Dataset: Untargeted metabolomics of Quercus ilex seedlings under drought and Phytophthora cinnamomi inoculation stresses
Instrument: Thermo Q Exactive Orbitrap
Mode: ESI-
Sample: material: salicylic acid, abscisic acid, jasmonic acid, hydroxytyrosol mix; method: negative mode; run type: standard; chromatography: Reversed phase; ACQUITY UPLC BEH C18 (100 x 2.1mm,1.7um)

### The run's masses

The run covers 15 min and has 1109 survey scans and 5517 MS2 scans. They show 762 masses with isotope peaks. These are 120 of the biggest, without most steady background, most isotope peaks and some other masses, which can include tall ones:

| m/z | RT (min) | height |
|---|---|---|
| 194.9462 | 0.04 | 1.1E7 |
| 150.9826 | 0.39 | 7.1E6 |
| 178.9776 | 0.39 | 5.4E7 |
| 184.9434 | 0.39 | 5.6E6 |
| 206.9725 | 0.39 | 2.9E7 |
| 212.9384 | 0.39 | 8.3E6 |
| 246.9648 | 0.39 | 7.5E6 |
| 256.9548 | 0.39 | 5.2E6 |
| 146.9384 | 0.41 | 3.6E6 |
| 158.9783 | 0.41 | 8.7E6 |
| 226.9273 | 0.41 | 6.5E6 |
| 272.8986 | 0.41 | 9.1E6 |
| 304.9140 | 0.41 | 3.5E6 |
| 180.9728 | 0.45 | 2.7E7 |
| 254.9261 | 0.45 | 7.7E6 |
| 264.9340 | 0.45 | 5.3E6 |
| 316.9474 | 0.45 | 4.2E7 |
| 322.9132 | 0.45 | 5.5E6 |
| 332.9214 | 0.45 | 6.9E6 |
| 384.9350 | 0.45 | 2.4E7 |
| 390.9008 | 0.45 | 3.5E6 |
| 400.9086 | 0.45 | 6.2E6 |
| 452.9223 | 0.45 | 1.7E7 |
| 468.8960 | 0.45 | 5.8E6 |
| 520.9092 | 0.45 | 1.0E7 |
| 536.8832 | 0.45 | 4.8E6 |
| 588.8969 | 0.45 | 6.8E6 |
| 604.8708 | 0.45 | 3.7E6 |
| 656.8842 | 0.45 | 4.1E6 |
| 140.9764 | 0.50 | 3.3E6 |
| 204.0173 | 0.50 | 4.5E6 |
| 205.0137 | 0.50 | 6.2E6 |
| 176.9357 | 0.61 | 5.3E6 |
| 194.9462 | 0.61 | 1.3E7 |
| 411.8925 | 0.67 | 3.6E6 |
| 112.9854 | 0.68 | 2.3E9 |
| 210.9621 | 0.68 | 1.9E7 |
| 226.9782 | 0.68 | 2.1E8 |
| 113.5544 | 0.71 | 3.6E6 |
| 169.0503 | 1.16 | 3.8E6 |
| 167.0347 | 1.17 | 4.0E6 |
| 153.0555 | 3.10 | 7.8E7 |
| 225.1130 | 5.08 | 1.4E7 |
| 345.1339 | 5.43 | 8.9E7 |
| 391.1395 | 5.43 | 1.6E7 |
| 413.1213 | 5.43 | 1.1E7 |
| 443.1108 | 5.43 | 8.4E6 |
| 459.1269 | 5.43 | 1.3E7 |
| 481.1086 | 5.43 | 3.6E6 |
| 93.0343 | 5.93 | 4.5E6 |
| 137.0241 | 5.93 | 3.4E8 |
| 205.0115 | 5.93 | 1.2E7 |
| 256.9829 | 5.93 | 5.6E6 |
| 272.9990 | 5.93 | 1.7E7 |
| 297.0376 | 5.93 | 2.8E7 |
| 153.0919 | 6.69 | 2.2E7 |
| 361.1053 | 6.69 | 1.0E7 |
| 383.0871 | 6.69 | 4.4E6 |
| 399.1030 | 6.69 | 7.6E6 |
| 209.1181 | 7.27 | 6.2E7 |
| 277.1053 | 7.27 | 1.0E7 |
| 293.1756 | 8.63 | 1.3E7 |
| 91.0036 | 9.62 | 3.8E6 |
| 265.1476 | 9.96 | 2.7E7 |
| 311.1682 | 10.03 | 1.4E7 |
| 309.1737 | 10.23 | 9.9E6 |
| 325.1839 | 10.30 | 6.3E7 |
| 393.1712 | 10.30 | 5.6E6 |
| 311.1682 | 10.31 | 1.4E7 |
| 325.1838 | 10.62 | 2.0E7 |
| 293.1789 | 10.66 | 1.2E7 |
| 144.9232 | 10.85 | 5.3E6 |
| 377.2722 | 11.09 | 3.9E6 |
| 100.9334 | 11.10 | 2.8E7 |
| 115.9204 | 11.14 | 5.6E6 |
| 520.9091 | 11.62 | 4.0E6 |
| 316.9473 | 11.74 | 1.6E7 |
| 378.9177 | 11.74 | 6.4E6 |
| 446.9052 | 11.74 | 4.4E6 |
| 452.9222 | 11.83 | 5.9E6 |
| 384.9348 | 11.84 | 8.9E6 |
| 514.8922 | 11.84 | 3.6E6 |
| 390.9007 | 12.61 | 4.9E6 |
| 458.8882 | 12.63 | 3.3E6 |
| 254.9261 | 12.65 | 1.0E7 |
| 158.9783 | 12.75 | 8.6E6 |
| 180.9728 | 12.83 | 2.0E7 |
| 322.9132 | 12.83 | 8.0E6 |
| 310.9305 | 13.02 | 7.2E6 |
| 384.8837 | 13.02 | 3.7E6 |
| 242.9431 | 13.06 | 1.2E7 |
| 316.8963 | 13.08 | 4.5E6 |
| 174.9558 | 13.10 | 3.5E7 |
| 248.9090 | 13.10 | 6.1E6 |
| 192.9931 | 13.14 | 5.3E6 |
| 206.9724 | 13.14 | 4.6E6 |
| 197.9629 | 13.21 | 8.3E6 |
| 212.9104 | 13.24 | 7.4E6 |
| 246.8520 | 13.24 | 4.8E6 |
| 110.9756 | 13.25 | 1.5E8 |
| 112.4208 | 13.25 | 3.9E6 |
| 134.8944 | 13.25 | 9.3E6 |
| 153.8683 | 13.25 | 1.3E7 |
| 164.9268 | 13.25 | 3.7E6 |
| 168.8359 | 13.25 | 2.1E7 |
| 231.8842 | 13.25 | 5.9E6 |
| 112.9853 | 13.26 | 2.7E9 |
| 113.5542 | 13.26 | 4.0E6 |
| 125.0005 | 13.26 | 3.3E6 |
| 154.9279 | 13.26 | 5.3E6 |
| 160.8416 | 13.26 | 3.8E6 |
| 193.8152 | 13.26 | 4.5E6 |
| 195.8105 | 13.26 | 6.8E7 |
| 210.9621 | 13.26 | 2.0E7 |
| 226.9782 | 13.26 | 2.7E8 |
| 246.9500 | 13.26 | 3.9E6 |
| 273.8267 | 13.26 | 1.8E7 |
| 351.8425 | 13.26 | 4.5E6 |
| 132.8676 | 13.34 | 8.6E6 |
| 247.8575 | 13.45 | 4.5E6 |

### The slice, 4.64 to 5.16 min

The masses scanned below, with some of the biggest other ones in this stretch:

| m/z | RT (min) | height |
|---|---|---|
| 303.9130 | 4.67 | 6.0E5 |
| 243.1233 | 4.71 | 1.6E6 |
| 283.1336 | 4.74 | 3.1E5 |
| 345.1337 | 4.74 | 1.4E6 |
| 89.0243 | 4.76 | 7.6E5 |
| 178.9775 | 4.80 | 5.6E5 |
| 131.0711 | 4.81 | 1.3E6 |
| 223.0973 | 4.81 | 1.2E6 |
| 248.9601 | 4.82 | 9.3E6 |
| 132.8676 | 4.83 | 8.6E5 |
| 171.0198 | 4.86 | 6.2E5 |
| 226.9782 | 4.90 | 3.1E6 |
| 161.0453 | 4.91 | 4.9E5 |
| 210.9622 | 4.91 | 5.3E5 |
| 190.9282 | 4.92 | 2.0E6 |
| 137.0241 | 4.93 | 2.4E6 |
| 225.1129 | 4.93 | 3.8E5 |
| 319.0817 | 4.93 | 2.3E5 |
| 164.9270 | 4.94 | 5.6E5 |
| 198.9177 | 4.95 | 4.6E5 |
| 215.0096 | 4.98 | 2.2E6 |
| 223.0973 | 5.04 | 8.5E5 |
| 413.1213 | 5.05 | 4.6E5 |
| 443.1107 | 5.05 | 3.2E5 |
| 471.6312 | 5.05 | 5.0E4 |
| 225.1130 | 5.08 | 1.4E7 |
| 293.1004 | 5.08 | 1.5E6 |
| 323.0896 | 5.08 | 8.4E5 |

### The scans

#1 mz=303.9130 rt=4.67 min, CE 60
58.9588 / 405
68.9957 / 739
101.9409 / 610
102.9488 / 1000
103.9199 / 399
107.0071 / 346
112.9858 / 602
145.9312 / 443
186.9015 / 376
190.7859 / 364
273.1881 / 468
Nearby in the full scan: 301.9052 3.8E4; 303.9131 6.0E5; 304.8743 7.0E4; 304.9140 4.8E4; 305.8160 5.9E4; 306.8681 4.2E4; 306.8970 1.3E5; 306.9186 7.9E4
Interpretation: Reads as inorganic or metal-containing ion. (p = 0.65)

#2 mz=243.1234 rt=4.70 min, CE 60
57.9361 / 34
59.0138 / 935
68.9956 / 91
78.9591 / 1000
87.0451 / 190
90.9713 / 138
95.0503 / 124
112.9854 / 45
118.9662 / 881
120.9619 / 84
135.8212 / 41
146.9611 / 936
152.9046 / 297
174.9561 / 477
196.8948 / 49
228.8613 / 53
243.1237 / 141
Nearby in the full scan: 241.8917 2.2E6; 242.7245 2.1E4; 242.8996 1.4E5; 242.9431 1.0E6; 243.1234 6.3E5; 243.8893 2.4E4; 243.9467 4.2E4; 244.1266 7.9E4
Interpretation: Ion formula probably C12H19O5-. Another ion of the same compound would help confirm this. Some main peaks are unassigned, so the spectrum may be mixed. The spectrum may be mixed.

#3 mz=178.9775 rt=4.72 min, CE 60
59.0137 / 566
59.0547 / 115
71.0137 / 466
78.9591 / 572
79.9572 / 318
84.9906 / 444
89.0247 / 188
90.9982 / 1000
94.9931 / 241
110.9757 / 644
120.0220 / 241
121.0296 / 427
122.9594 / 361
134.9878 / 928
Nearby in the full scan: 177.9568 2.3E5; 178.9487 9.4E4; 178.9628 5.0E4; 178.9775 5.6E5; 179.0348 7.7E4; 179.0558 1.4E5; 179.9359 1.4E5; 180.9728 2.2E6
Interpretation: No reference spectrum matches. No confident formula. Mass differences fit CO2 to 134.9878.

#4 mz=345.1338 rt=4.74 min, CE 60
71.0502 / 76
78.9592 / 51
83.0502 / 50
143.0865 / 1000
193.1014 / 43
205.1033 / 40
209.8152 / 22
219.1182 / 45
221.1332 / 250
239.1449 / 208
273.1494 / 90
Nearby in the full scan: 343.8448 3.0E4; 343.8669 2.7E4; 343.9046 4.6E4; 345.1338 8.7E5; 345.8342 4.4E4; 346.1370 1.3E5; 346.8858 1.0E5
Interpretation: Ion C19H21O6-, likely [M-H]- of C19H22O6; structure open. (p = 0.97).
Fragment ions: 71.0502: C4H7O- | 83.0502: C5H7O- | 143.0865: C11H11- | 193.1014: C15H13- | 219.1182: C17H15- | 221.1332: C17H17- | 239.1449: C17H19O- | 273.1494: C17H21O3- (loss of C2O3)
Structure candidates for C19H22O6 [M-H]-, most likely first: Gibberellic acid, C=C1CC23CC1(O)CCC2C12C=CC(O)C(C)(C(=O)O1)C2C3C(=O)O, p=9% | Gibberellin A30, C=C1CC23CC1C(O)CC2C12C=CC(O)C(C)(C(=O)O1)C2C3C(=O)O, p=9% | C=C1CC23CC1(O)CCC2C1=CC2OC(=O)C(C)(C2O)C1C3C(=O)O, p=9% | Gibberellenic acid, C=C1CC23CC1(O)CCC2=C1C=CC(O)C(C)(C(=O)O)C1C3C(=O)O, p=4% | none of these, p=69%

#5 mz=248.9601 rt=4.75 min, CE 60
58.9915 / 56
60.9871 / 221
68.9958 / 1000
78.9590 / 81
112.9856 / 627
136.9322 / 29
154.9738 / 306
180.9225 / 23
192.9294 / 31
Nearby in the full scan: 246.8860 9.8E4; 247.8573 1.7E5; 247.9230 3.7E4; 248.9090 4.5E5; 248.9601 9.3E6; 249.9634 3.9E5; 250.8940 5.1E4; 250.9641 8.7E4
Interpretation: The ion is C4F6NaO4-. Another ion of the same compound would help confirm this. (p = 0.96).
Fragment ions: 68.9958: CF3- | 112.9856: C2F3O2- | 154.9738: C2F4NaO2- (loss of C2F2O2)

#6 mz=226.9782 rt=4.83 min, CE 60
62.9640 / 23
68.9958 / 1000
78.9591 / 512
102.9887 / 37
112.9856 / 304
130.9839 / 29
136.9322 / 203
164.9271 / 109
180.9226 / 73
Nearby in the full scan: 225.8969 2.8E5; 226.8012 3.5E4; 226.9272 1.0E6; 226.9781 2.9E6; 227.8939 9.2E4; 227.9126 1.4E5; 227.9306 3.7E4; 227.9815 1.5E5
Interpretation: The ion is C4HF6O4-. (p = 0.98). Likely class: Carboxylic acids and derivatives.
Fragment ions: 68.9958: CF3- | 112.9856: C2F3O2-

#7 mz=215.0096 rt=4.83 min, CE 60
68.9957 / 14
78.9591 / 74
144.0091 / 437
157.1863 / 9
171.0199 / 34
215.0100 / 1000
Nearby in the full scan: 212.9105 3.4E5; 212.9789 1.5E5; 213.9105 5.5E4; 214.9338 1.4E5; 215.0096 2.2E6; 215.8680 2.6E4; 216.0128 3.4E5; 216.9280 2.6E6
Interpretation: Ion C10H3N2O4-, likely [M-H]- of C10H4N2O4; structure open. (p = 0.98).
Structure candidates for C10H4N2O4 [M-H]-, most likely first: pyrrolo[3,4-f]isoindole-1,3,5,7-tetrone, O=c1[nH]c(=O)c2cc3c(=O)[nH]c(=O)c3cc12, p=49% | pyrrolo[3,4-e]isoindole-1,3,6,8-tetrone, O=c1[nH]c(=O)c2c1ccc1c(=O)[nH]c(=O)c12, p=11% | 3,5-diiminofuro[3,4-f][2]benzofuran-1,7-dione, N=c1oc(=O)c2cc3c(=O)oc(=N)c3cc12, p=4% | none of these, p=36%

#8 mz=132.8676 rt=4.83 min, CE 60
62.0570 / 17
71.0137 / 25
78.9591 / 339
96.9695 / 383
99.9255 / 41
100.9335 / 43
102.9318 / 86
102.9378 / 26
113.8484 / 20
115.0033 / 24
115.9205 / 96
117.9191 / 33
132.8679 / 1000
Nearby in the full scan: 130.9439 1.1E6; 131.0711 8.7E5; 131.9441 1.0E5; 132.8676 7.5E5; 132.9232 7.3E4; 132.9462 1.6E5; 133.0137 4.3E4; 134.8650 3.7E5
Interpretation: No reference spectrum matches. No confident formula.

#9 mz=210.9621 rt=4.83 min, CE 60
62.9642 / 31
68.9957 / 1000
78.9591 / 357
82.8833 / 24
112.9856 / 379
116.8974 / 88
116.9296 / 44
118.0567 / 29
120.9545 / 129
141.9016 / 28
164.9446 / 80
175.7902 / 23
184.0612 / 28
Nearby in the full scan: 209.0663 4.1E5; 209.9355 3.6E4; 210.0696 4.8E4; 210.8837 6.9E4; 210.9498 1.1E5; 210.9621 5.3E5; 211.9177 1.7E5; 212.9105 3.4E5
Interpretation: Ion formula probably C2H5NaO8P-. Another ion of the same compound would help confirm this. (p = 0.85).
Fragment ions: 68.9957: CH2NaO2- | 78.9591: O3P- | 112.9856: C2H2NaO4- (loss of H3PO4)

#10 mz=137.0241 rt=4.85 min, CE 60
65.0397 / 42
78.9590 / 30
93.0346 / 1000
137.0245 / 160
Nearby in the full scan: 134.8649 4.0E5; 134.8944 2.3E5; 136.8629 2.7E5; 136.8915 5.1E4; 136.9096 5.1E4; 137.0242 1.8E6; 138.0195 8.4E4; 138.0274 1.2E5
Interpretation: Ion C7H5O3-, likely [M-H]- of C7H6O3; structure open. (p = 0.99).
Fragment ions: 65.0397: C5H5- (loss of C2O3) | 93.0346: C6H5O- (loss of CO2) | 137.0245: C7H5O3- precursor
Structure candidates for C7H6O3 [M-H]-, most likely first: Salicylic acid, O=C(O)c1ccccc1O, p=13% | 4-Hydroxybenzoic acid, O=C(O)c1ccc(O)cc1, p=13% | O=C(O)C1=CC(=CO)C=C1, p=7% | 3-hydroxybenzoic acid, O=C(O)c1cccc(O)c1, p=6% | none of these, p=61%

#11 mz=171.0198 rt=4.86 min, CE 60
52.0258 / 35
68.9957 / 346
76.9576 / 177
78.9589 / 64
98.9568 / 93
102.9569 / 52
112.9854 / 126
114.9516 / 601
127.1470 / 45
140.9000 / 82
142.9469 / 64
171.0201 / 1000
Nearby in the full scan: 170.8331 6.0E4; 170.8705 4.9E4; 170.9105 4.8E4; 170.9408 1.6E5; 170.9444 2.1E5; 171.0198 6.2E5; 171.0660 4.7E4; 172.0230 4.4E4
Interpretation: The ion is C9H3N2O2-. Possibly formed in the source. Some main peaks are unassigned, so the spectrum may be mixed.

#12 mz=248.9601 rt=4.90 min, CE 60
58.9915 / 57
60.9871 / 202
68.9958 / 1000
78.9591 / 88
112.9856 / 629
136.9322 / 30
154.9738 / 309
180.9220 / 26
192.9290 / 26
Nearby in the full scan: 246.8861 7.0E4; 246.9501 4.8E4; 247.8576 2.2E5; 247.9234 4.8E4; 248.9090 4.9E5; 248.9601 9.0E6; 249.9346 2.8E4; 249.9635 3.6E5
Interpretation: The ion is C4F6NaO4-. Another ion of the same compound would help confirm this. (p = 0.96).
Fragment ions: 68.9958: CF3- | 112.9856: C2F3O2- | 154.9738: C2F4NaO2- (loss of C2F2O2)

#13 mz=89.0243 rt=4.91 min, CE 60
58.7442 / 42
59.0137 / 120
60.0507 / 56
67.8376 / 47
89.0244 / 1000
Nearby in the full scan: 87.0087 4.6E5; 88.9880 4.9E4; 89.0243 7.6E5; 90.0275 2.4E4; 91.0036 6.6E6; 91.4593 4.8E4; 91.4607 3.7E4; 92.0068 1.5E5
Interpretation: The ion is C3H5O3-. This scan alone may not settle the call.

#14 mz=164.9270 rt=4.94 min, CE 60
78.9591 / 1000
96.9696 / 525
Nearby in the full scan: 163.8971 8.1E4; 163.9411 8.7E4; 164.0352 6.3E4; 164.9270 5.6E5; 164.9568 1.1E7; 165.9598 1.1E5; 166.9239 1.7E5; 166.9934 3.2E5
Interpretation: Reads as inorganic or metal-containing ion. (p = 0.80) The spectrum may be mixed.

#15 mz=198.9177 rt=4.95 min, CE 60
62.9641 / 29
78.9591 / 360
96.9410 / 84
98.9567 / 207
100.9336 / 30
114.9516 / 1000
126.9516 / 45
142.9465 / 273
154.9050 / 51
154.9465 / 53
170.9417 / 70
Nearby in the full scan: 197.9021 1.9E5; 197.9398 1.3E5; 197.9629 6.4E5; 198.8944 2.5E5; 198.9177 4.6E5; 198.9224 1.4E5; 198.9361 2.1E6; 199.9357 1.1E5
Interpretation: Reads as inorganic or metal-containing ion. (p = 0.80) The spectrum may be mixed.

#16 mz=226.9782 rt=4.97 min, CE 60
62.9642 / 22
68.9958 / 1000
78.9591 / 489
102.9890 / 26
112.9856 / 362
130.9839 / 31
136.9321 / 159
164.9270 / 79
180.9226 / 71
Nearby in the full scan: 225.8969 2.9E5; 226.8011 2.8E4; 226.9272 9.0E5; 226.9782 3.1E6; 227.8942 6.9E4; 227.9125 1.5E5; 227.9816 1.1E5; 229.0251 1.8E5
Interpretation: The ion is C4HF6O4-. (p = 0.98). Likely class: Carboxylic acids and derivatives.
Fragment ions: 68.9958: CF3- | 112.9856: C2F3O2-

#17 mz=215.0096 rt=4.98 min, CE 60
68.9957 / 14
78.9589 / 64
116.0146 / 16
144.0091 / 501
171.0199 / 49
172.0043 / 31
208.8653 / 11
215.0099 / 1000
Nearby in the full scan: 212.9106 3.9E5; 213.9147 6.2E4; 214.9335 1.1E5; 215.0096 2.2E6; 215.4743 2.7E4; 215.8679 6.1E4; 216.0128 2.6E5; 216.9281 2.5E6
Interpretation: Ion C10H3N2O4-, likely [M-H]- of C10H4N2O4; structure open. (p = 0.99).
Structure candidates for C10H4N2O4 [M-H]-, most likely first: pyrrolo[3,4-f]isoindole-1,3,5,7-tetrone, O=c1[nH]c(=O)c2cc3c(=O)[nH]c(=O)c3cc12, p=49% | pyrrolo[3,4-e]isoindole-1,3,6,8-tetrone, O=c1[nH]c(=O)c2c1ccc1c(=O)[nH]c(=O)c12, p=11% | 3,5-diiminofuro[3,4-f][2]benzofuran-1,7-dione, N=c1oc(=O)c2cc3c(=O)oc(=N)c3cc12, p=4% | none of these, p=36%

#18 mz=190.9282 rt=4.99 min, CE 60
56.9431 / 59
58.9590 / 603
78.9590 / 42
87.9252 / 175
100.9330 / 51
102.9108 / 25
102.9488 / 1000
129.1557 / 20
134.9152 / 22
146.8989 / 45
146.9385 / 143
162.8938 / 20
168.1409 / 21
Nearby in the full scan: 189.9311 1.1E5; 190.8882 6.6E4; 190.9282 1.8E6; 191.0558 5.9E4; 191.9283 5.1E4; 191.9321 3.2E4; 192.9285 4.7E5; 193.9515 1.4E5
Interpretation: Reads as inorganic or metal-containing ion. (p = 0.80)

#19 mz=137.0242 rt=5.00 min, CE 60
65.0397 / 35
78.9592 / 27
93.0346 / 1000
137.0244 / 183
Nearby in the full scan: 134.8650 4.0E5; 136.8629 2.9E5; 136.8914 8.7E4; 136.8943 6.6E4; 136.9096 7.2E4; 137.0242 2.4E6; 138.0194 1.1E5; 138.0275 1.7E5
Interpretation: Ion C7H5O3-, likely [M-H]- of C7H6O3; structure open. (p = 0.99).
Fragment ions: 93.0346: C6H5O- (loss of CO2) | 137.0244: C7H5O3- precursor
Structure candidates for C7H6O3 [M-H]-, most likely first: Salicylic acid, O=C(O)c1ccccc1O, p=16% | 4-Hydroxybenzoic acid, O=C(O)c1ccc(O)cc1, p=16% | none of these, p=68%

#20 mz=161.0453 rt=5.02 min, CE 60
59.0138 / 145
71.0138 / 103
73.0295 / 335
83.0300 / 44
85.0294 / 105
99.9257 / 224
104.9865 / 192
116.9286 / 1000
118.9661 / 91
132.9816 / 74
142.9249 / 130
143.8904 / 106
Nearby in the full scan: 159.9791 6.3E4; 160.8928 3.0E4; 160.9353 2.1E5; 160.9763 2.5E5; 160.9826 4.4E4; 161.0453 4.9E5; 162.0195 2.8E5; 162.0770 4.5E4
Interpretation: Reads as inorganic or metal-containing ion. (p = 0.80) The spectrum may be mixed.

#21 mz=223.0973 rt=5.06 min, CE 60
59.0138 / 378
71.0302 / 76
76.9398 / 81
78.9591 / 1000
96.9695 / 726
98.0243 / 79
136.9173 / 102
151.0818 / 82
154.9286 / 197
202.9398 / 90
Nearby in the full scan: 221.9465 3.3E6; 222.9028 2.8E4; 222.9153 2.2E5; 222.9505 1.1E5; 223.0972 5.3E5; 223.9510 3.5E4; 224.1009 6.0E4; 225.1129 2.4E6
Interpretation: Ion formula probably C12H15O4-. Some main peaks are unassigned, so the spectrum may be mixed.

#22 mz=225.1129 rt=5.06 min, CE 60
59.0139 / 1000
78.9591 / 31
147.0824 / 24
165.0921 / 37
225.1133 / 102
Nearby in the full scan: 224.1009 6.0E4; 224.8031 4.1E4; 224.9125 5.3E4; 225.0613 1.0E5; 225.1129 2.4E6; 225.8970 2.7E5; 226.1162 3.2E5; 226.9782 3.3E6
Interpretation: The ion is C12H17O4-. (p = 1.00).
Fragment ions: 59.0139: C2H3O2- | 225.1133: C12H17O4- precursor

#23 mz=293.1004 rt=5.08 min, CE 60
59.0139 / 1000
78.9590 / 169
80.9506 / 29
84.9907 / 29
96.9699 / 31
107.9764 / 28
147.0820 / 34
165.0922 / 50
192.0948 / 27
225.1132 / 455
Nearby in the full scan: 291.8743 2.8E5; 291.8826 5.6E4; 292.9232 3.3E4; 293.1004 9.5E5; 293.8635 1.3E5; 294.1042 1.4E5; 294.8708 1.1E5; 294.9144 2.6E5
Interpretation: Ion C13H18NaO6-, likely [M-H+HCOONa]- of C12H18O4; structure open. Another ion of the same compound would help confirm this. (p = 0.93).
Fragment ions: 59.0139: C2H3O2- | 165.0922: C10H13O2- | 225.1132: C12H17O4- (loss of CHNaO2)

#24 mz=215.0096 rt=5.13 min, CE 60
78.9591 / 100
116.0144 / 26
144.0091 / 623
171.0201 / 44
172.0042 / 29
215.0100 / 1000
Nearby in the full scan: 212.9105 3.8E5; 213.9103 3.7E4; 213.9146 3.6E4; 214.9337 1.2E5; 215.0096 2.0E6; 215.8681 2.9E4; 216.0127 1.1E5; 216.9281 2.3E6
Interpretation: Ion C10H3N2O4-, likely [M-H]- of C10H4N2O4; structure open. (p = 0.99).
Structure candidates for C10H4N2O4 [M-H]-, most likely first: pyrrolo[3,4-f]isoindole-1,3,5,7-tetrone, O=c1[nH]c(=O)c2cc3c(=O)[nH]c(=O)c3cc12, p=49% | pyrrolo[3,4-e]isoindole-1,3,6,8-tetrone, O=c1[nH]c(=O)c2c1ccc1c(=O)[nH]c(=O)c12, p=11% | 3,5-diiminofuro[3,4-f][2]benzofuran-1,7-dione, N=c1oc(=O)c2cc3c(=O)oc(=N)c3cc12, p=4% | none of these, p=36%

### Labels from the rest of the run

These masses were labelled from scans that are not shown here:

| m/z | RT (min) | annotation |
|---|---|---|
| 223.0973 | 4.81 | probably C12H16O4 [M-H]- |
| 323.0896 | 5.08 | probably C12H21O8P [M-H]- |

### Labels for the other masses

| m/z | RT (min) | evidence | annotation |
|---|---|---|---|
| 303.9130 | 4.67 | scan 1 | probably an inorganic or metal-containing ion |
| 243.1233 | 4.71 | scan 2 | tentatively C12H19O5- (the spectrum may be mixed) |
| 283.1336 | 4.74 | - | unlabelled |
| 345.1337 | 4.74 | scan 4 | probably C19H22O6 [M-H]- |
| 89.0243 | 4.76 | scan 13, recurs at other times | probably C3H5O3- (perhaps background, or a peak's tail) |
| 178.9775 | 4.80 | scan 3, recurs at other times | unlabelled (perhaps background, or a peak's tail) |
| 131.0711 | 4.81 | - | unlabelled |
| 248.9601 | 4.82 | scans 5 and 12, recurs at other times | probably C4F6NaO4- (perhaps background, or a peak's tail) |
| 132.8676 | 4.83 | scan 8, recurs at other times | unlabelled (perhaps background, or a peak's tail) |
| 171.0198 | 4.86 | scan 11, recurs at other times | probably C9H3N2O2- (the spectrum may be mixed) (perhaps background, or a peak's tail) |
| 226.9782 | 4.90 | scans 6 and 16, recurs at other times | C4HF6O4- (perhaps background, or a peak's tail) |
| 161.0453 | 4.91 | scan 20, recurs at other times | probably an inorganic or metal-containing ion (perhaps background, or a peak's tail) |
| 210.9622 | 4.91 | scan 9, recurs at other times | tentatively C2H5NaO8P- (perhaps background, or a peak's tail) |
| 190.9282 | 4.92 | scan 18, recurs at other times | probably an inorganic or metal-containing ion (perhaps background, or a peak's tail) |
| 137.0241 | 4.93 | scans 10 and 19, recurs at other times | probably C7H6O3 [M-H]- (perhaps background, or a peak's tail) |
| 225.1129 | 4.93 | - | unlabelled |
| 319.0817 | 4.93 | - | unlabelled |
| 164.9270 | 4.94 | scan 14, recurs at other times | probably an inorganic or metal-containing ion (perhaps background, or a peak's tail) |
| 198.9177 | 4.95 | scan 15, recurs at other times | probably an inorganic or metal-containing ion (perhaps background, or a peak's tail) |
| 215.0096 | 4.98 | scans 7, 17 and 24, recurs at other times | probably C10H4N2O4 [M-H]- (perhaps background, or a peak's tail) |
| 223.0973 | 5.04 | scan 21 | tentatively C12H15O4- (the spectrum may be mixed) |
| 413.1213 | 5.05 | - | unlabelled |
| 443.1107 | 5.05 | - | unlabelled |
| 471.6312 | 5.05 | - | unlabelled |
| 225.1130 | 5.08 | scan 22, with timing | probably [M-H]- of the molecule that gives 293.1004 (C12H18O4) |
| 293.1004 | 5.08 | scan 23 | probably C12H18O4 [M-H+HCOONa]- |

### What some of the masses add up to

- At 5.08 min, 2 masses probably come from one molecule, C12H18O4: 293.1004 [M-H+HCOONa]- and 225.1130 [M-H]-.